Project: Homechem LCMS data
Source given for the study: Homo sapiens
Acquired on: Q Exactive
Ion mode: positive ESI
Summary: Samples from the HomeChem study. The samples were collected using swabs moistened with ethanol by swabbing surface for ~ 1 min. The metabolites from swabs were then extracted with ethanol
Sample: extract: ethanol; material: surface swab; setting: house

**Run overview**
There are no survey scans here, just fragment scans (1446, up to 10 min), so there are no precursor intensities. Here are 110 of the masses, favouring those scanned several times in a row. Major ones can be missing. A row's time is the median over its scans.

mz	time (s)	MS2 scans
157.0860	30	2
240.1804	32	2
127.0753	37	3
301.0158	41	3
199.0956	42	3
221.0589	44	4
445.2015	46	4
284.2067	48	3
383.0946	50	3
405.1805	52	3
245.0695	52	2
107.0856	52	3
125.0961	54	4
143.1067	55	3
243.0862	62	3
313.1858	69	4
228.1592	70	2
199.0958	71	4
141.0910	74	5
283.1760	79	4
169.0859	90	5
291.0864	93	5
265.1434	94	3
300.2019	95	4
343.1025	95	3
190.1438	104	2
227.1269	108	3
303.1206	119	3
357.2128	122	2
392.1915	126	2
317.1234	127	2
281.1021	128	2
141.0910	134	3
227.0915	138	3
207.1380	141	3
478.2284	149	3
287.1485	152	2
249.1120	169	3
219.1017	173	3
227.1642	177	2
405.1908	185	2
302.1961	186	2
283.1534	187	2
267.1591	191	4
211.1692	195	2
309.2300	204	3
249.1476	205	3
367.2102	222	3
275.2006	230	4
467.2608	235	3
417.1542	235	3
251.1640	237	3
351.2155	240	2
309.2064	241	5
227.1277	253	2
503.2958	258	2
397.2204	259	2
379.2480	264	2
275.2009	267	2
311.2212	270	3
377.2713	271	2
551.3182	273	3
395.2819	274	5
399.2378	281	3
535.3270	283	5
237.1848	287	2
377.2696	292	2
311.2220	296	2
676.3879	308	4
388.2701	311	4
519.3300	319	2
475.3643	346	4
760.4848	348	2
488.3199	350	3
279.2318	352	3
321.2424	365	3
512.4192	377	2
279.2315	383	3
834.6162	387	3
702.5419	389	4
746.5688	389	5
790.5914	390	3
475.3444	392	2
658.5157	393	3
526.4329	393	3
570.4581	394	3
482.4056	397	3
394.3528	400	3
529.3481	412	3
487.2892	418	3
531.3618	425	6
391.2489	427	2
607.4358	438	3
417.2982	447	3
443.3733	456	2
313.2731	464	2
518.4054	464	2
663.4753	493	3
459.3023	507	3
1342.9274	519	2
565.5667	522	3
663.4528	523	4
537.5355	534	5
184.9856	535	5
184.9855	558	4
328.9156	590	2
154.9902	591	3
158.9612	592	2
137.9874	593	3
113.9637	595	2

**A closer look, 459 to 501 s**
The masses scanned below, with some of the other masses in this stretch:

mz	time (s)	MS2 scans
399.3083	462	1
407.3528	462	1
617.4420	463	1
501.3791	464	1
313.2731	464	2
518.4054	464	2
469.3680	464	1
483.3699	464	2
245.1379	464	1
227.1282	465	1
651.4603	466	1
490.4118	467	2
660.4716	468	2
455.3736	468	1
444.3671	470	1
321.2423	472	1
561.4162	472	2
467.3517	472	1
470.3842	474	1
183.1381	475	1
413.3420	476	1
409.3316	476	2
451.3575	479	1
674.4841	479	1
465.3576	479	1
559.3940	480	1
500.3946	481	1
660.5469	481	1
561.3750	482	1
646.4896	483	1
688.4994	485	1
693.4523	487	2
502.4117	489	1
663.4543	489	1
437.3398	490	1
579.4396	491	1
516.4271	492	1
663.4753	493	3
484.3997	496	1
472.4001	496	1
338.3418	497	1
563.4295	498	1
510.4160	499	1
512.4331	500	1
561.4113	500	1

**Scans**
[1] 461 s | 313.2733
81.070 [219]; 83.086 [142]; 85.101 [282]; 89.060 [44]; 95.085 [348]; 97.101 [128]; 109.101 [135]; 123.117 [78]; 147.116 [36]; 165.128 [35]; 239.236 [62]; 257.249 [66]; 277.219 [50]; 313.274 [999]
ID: Ion formula C19H37O3+; adduct and structure open. Likely class: Glycerolipids.
Annotated peaks:
313.274 = C19H37O3+ (precursor)
165.128 = C11H17O+
123.117 = C9H15+
109.101 = C8H13+
97.101 = C7H13+
95.085 = C7H11+
85.101 = C6H13+
83.086 = C6H11+
81.070 = C6H9+

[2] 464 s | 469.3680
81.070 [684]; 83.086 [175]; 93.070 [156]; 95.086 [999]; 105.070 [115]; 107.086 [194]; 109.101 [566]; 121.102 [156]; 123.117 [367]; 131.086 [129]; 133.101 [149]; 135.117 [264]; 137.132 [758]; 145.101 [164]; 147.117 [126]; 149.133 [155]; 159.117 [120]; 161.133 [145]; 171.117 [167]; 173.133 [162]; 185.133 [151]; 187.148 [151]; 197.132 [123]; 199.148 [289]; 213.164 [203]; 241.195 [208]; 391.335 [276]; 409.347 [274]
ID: Ion formula C31H49O3+; adduct and structure open.
Annotated peaks:
409.347 = C29H45O+ loss of C2H4O2
391.335 = C29H43+ loss of C2H6O3
241.195 = C18H25+
213.164 = C16H21+
199.148 = C15H19+
197.132 = C15H17+
187.148 = C14H19+
185.133 = C14H17+
173.133 = C13H17+
171.117 = C13H15+
161.133 = C12H17+
159.117 = C12H15+
149.133 = C11H17+
147.117 = C11H15+
145.101 = C11H13+
137.132 = C10H17+
135.117 = C10H15+
133.101 = C10H13+
131.086 = C10H11+
123.117 = C9H15+
121.102 = C9H13+
109.101 = C8H13+
107.086 = C8H11+
105.070 = C8H9+
95.086 = C7H11+
93.070 = C7H9+
83.086 = C6H11+
81.070 = C6H9+

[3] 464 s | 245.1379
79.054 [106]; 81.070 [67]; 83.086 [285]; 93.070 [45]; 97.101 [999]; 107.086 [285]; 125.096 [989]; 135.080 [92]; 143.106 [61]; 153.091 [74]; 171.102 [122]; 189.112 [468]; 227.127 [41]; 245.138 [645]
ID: Ion formula C12H21O5+; adduct and structure open.
Annotated peaks:
245.138 = C12H21O5+ (precursor)
227.127 = C12H19O4+ loss of H2O
189.112 = C9H17O4+ loss of C3H4O
171.102 = C9H15O3+ loss of C3H6O2
153.091 = C9H13O2+ loss of C3H8O3
143.106 = C8H15O2+
135.080 = C9H11O+
125.096 = C8H13O+
107.086 = C8H11+
97.101 = C7H13+
93.070 = C7H9+
83.086 = C6H11+
81.070 = C6H9+
79.054 = C6H7+

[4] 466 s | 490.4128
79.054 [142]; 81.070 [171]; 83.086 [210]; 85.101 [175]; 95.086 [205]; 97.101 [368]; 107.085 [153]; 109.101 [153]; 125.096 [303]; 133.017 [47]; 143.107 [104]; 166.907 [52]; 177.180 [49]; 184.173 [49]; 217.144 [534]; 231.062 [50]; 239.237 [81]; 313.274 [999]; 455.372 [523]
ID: Best ion formula, uncertain: C27H56NO6+.
Annotated peaks:
455.372 = C27H51O5+ loss of H2O + NH3
313.274 = C19H37O3+
239.237 = C16H31O+
217.144 = C11H21O4+
143.107 = C8H15O2+
125.096 = C8H13O+
109.101 = C8H13+
107.085 = C8H11+
97.101 = C7H13+
95.086 = C7H11+
85.101 = C6H13+
83.086 = C6H11+
81.070 = C6H9+
79.054 = C6H7+

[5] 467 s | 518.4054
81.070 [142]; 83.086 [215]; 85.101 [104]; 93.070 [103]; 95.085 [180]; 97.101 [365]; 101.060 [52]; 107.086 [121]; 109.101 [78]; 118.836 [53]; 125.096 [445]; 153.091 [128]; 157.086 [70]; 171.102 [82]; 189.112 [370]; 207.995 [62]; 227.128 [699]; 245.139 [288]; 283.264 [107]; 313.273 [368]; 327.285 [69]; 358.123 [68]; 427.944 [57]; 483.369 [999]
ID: Best ion formula, uncertain: C28H56NO7+.
Annotated peaks:
483.369 = C28H51O6+ loss of H2O + NH3
313.273 = C19H37O3+
245.139 = C12H21O5+
227.128 = C12H19O4+
189.112 = C9H17O4+
171.102 = C9H15O3+
157.086 = C8H13O3+
153.091 = C9H13O2+
125.096 = C8H13O+
109.101 = C8H13+
107.086 = C8H11+
101.060 = C5H9O2+
97.101 = C7H13+
95.085 = C7H11+
93.070 = C7H9+
85.101 = C6H13+
83.086 = C6H11+
81.070 = C6H9+

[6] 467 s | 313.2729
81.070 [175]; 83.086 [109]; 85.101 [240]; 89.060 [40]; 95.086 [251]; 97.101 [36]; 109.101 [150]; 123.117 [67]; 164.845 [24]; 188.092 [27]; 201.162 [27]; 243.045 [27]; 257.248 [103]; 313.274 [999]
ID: Likely the lipid MG 16:0 (C19H38O4, [M+H-H2O]+).
Annotated peaks:
313.274 = C19H37O3+ (precursor)
257.248 = C16H33O2+ loss of C3H4O
123.117 = C9H15+
109.101 = C8H13+
97.101 = C7H13+
95.086 = C7H11+
85.101 = C6H13+
83.086 = C6H11+
81.070 = C6H9+

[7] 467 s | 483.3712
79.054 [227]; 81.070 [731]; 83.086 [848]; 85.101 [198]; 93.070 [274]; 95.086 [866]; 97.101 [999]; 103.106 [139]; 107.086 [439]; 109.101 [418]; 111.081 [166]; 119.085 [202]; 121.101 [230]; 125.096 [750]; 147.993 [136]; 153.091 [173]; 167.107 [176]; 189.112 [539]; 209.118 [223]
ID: Low-mass fragments fit 153.091 C9H13O2+, 125.096 C8H13O+, 121.101 C9H13+, 119.085 C9H11+, 111.081 C7H11O+, 109.101 C8H13+, 107.086 C8H11+, 97.101 C7H13+, 95.086 C7H11+, 93.070 C7H9+, 85.101 C6H13+, 83.086 C6H11+, 81.070 C6H9+, 79.054 C6H7+. No confident formula. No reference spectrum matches.

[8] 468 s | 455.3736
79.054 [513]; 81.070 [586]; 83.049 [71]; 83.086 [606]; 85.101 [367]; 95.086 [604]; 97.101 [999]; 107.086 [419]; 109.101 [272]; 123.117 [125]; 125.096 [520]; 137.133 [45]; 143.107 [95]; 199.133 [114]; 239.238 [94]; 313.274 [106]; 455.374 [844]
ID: Best ion formula, uncertain: C27H51O5+. Another ion of the same compound would help confirm this.
Annotated peaks:
455.374 = C27H51O5+ (precursor)
313.274 = C19H37O3+
239.238 = C16H31O+
199.133 = C11H19O3+
143.107 = C8H15O2+
137.133 = C10H17+
125.096 = C8H13O+
123.117 = C9H15+
109.101 = C8H13+
107.086 = C8H11+
97.101 = C7H13+
95.086 = C7H11+
85.101 = C6H13+
83.086 = C6H11+
83.049 = C5H7O+
81.070 = C6H9+
79.054 = C6H7+

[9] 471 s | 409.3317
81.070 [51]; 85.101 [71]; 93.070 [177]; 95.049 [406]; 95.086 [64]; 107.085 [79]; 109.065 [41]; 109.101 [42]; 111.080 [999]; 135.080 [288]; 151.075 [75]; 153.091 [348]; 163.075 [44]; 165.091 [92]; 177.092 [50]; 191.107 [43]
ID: Likely formula C25H44O4 ([M+H]+, ion C25H45O4+).
Annotated peaks:
191.107 = C12H15O2+
177.092 = C11H13O2+
165.091 = C10H13O2+
163.075 = C10H11O2+
153.091 = C9H13O2+
151.075 = C9H11O2+
135.080 = C9H11O+
111.080 = C7H11O+
109.101 = C8H13+
109.065 = C7H9O+
107.085 = C8H11+
95.086 = C7H11+
95.049 = C6H7O+
93.070 = C7H9+
85.101 = C6H13+
81.070 = C6H9+

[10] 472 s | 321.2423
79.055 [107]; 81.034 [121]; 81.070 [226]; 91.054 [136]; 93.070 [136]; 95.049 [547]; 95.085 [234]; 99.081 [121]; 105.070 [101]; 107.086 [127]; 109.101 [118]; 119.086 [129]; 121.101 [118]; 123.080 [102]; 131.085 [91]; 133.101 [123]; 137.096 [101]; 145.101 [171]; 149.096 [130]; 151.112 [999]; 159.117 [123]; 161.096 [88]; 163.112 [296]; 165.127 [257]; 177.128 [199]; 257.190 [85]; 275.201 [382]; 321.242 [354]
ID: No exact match. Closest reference: FA 18:3;O2 ([M+H-H2O]+ 293.2111), shifted by +28.0313 (+C2H4). Ion formula C20H33O3+. Treat the relationship as a lead only.
Annotated peaks:
321.242 = C20H33O3+ (precursor)
275.201 = C18H27O2+ loss of C2H6O
177.128 = C12H17O+
165.127 = C11H17O+
163.112 = C11H15O+
159.117 = C12H15+
151.112 = C10H15O+
149.096 = C10H13O+
145.101 = C11H13+
137.096 = C9H13O+
133.101 = C10H13+
131.085 = C10H11+
123.080 = C8H11O+
121.101 = C9H13+
119.086 = C9H11+
109.101 = C8H13+
107.086 = C8H11+
105.070 = C8H9+
99.081 = C6H11O+
95.085 = C7H11+
95.049 = C6H7O+
93.070 = C7H9+
91.054 = C7H7+
81.070 = C6H9+
81.034 = C5H5O+
79.055 = C6H7+

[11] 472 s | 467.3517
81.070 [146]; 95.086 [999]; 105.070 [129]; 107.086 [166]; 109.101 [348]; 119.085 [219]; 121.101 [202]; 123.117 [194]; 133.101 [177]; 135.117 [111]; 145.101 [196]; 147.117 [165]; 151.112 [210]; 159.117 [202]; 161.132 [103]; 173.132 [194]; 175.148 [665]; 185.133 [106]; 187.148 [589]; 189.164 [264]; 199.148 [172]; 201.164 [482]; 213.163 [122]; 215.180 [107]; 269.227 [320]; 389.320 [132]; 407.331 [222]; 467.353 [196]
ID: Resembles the [M+H-H2O]+ spectrum of a known compound (CC(=CCCC(C)C1CCC2(C)C3=CCC4C(C)(C)C(=O)CCC4(C)C3CCC12C)C(=O)O, m/z 437.3414); the precursor differs by +CH2O. Ion formula C31H47O3+. The formula is firmer than the structure.
Annotated peaks:
467.353 = C31H47O3+ (precursor)
215.180 = C16H23+
201.164 = C15H21+
189.164 = C14H21+
187.148 = C14H19+
185.133 = C14H17+
175.148 = C13H19+
173.132 = C13H17+
161.132 = C12H17+
159.117 = C12H15+
151.112 = C10H15O+
147.117 = C11H15+
145.101 = C11H13+
135.117 = C10H15+
133.101 = C10H13+
123.117 = C9H15+
121.101 = C9H13+
119.085 = C9H11+
109.101 = C8H13+
107.086 = C8H11+
105.070 = C8H9+
95.086 = C7H11+
81.070 = C6H9+

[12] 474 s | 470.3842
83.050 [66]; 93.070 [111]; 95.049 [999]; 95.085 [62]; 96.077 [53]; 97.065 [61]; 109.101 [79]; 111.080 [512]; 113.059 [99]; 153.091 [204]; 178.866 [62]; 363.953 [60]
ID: Best ion formula, uncertain: C27H52NO5+.
Annotated peaks:
153.091 = C9H13O2+
113.059 = C6H9O2+
111.080 = C7H11O+
109.101 = C8H13+
97.065 = C6H9O+
95.085 = C7H11+
95.049 = C6H7O+
93.070 = C7H9+
83.050 = C5H7O+

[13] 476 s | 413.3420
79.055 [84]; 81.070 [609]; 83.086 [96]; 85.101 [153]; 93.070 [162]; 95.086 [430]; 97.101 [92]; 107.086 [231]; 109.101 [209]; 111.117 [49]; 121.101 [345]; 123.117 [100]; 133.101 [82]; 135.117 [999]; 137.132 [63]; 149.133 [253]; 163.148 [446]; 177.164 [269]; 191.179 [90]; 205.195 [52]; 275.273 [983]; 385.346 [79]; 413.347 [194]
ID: Ion formula C28H45O2+; adduct and structure open.
Annotated peaks:
385.346 = C27H45O+ loss of CO
275.273 = C20H35+
205.195 = C15H25+
191.179 = C14H23+
177.164 = C13H21+
163.148 = C12H19+
149.133 = C11H17+
137.132 = C10H17+
135.117 = C10H15+
133.101 = C10H13+
123.117 = C9H15+
121.101 = C9H13+
111.117 = C8H15+
109.101 = C8H13+
107.086 = C8H11+
97.101 = C7H13+
95.086 = C7H11+
93.070 = C7H9+
85.101 = C6H13+
83.086 = C6H11+
81.070 = C6H9+
79.055 = C6H7+

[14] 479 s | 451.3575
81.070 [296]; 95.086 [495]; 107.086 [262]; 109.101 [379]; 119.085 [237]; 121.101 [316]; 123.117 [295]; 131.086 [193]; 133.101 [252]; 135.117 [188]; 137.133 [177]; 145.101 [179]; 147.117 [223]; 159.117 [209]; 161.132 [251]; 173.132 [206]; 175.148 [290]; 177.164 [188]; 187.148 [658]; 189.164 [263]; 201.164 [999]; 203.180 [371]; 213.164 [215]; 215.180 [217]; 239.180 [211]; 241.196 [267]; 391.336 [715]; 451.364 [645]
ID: Level 2: methyl betulonate | C31H48O3 | [M+H-H2O]+ | C=C(C)C1CCC2(C(=O)OC)CCC3(C)C(CCC4C5(C)CCC(=O)C(C)(C)C5CCC43C)C12 No standard was run, so an isomer is possible. Belongs to Lipids and lipid-like molecules / Prenol lipids.
Annotated peaks:
391.336 = C29H43+ loss of C2H4O2
241.196 = C18H25+
239.180 = C18H23+
215.180 = C16H23+
213.164 = C16H21+
203.180 = C15H23+
201.164 = C15H21+
189.164 = C14H21+
187.148 = C14H19+
177.164 = C13H21+
175.148 = C13H19+
173.132 = C13H17+
161.132 = C12H17+
159.117 = C12H15+
147.117 = C11H15+
145.101 = C11H13+
137.133 = C10H17+
135.117 = C10H15+
133.101 = C10H13+
123.117 = C9H15+
121.101 = C9H13+
119.085 = C9H11+
109.101 = C8H13+
107.086 = C8H11+
95.086 = C7H11+
81.070 = C6H9+

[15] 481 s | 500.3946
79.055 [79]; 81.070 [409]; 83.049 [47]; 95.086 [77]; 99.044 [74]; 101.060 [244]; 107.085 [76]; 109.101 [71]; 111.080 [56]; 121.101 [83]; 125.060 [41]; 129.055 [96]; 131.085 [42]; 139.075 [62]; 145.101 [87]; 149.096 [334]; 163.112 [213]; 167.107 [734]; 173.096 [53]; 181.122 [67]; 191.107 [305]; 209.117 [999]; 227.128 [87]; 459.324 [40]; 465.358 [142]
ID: Ion formula C28H54NO6+; adduct and structure open.
Annotated peaks:
465.358 = C28H49O5+ loss of H2O + NH3
227.128 = C12H19O4+
209.117 = C12H17O3+
191.107 = C12H15O2+
181.122 = C11H17O2+
173.096 = C12H13O+
167.107 = C10H15O2+
163.112 = C11H15O+
149.096 = C10H13O+
145.101 = C11H13+
139.075 = C8H11O2+
131.085 = C10H11+
129.055 = C6H9O3+
125.060 = C7H9O2+
121.101 = C9H13+
111.080 = C7H11O+
109.101 = C8H13+
107.085 = C8H11+
101.060 = C5H9O2+
99.044 = C5H7O2+
95.086 = C7H11+
83.049 = C5H7O+
81.070 = C6H9+
79.055 = C6H7+

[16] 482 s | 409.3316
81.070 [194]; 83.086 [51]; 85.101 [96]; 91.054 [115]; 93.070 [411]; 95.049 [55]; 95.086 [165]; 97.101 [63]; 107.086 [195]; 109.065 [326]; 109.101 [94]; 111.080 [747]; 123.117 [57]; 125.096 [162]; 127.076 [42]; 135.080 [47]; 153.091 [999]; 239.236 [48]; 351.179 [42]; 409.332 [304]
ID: Ion formula C25H45O4+; adduct and structure open.
Annotated peaks:
409.332 = C25H45O4+ (precursor)
239.236 = C16H31O+
153.091 = C9H13O2+
135.080 = C9H11O+
127.076 = C7H11O2+
125.096 = C8H13O+
123.117 = C9H15+
111.080 = C7H11O+
109.101 = C8H13+
109.065 = C7H9O+
107.086 = C8H11+
97.101 = C7H13+
95.086 = C7H11+
95.049 = C6H7O+
93.070 = C7H9+
91.054 = C7H7+
85.101 = C6H13+
83.086 = C6H11+
81.070 = C6H9+

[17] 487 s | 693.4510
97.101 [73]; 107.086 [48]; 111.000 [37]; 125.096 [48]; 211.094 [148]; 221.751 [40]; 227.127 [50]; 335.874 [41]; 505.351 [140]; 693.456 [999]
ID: Best ion formula, uncertain: C37H66NaO10+.
Annotated peaks:
693.456 = C37H66NaO10+ (precursor)
211.094 = C9H16NaO4+
125.096 = C8H13O+
107.086 = C8H11+
97.101 = C7H13+

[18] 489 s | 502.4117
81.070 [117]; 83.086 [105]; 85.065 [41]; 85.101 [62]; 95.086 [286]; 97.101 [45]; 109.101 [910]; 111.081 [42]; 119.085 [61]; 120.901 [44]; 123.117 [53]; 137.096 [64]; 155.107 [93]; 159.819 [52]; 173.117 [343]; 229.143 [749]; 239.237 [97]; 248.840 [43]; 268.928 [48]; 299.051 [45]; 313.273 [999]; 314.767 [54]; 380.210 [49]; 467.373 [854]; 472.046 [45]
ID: Best ion formula, uncertain: C28H56NO6+.
Annotated peaks:
467.373 = C28H51O5+ loss of H2O + NH3
313.273 = C19H37O3+
239.237 = C16H31O+
229.143 = C12H21O4+
173.117 = C9H17O3+
155.107 = C9H15O2+
137.096 = C9H13O+
123.117 = C9H15+
119.085 = C9H11+
111.081 = C7H11O+
109.101 = C8H13+
97.101 = C7H13+
95.086 = C7H11+
85.101 = C6H13+
85.065 = C5H9O+
83.086 = C6H11+
81.070 = C6H9+

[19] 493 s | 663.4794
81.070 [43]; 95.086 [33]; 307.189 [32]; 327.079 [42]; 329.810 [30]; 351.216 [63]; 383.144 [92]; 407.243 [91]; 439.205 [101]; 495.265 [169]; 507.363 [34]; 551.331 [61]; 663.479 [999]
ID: Likely formula C37H68O8 ([M+Na]+, ion C37H68NaO8+).

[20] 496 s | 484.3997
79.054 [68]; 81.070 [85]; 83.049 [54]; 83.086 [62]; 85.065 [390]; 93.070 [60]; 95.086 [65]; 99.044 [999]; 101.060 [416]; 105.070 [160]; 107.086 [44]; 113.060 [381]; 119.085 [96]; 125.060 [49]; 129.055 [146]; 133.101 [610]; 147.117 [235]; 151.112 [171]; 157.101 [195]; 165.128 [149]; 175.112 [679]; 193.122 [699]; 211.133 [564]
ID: Ion formula C28H54NO5+; adduct and structure open.
Annotated peaks:
211.133 = C12H19O3+
193.122 = C12H17O2+
175.112 = C12H15O+
165.128 = C11H17O+
157.101 = C12H13+
151.112 = C10H15O+
147.117 = C11H15+
133.101 = C10H13+
129.055 = C6H9O3+
125.060 = C7H9O2+
119.085 = C9H11+
113.060 = C6H9O2+
107.086 = C8H11+
105.070 = C8H9+
101.060 = C5H9O2+
99.044 = C5H7O2+
95.086 = C7H11+
93.070 = C7H9+
85.065 = C5H9O+
83.086 = C6H11+
83.049 = C5H7O+
81.070 = C6H9+
79.054 = C6H7+

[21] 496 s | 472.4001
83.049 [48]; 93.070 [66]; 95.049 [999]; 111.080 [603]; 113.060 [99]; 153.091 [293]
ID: The ion is best explained as C27H54NO5+.
Annotated peaks:
153.091 = C9H13O2+
113.060 = C6H9O2+
111.080 = C7H11O+
95.049 = C6H7O+
93.070 = C7H9+
83.049 = C5H7O+

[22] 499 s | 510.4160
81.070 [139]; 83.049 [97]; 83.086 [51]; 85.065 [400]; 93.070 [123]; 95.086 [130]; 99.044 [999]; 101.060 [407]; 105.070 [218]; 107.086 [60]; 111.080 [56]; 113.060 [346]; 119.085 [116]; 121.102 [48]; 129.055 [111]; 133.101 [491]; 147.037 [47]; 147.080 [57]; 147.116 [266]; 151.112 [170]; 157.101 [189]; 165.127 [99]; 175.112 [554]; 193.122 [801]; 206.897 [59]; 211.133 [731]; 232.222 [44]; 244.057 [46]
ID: Ion formula C30H56NO5+; adduct and structure open.
Annotated peaks:
211.133 = C12H19O3+
193.122 = C12H17O2+
175.112 = C12H15O+
165.127 = C11H17O+
157.101 = C12H13+
151.112 = C10H15O+
147.116 = C11H15+
147.080 = C10H11O+
133.101 = C10H13+
129.055 = C6H9O3+
121.102 = C9H13+
119.085 = C9H11+
113.060 = C6H9O2+
111.080 = C7H11O+
107.086 = C8H11+
105.070 = C8H9+
101.060 = C5H9O2+
99.044 = C5H7O2+
95.086 = C7H11+
93.070 = C7H9+
85.065 = C5H9O+
83.086 = C6H11+
83.049 = C5H7O+
81.070 = C6H9+

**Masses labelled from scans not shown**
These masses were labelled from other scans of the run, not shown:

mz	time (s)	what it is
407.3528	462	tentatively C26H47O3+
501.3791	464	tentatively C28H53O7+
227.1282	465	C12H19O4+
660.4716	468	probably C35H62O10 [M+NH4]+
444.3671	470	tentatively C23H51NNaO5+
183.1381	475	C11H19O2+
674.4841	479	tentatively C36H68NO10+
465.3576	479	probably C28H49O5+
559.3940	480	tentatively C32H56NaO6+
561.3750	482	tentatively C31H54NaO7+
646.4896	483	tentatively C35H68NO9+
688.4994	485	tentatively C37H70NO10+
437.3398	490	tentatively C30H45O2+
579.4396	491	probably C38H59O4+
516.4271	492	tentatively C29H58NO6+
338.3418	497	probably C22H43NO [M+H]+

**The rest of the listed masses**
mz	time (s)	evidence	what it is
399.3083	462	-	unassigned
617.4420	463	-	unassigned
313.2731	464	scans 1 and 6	likely MG 16:0, C19H38O4 [M+H-H2O]+
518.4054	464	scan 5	tentatively C28H56NO7+
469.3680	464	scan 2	C31H49O3+
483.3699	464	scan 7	unassigned
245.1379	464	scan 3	C12H21O5+
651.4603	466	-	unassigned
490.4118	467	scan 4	tentatively C27H56NO6+
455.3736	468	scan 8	tentatively C27H51O5+
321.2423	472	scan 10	C20H33O3+
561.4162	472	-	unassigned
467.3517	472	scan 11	C31H47O3+
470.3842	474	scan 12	tentatively C27H52NO5+
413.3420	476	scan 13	C28H45O2+
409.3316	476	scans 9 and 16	probably C25H44O4 [M+H]+
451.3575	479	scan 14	putatively methyl betulonate, C31H48O3 [M+H-H2O]+
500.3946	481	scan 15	C28H54NO6+
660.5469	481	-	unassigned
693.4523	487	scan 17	tentatively C37H66NaO10+
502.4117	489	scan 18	tentatively C28H56NO6+
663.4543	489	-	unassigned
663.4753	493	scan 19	probably C37H68O8 [M+Na]+
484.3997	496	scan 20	C28H54NO5+
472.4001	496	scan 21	C27H54NO5+
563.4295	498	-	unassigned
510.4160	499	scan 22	C30H56NO5+
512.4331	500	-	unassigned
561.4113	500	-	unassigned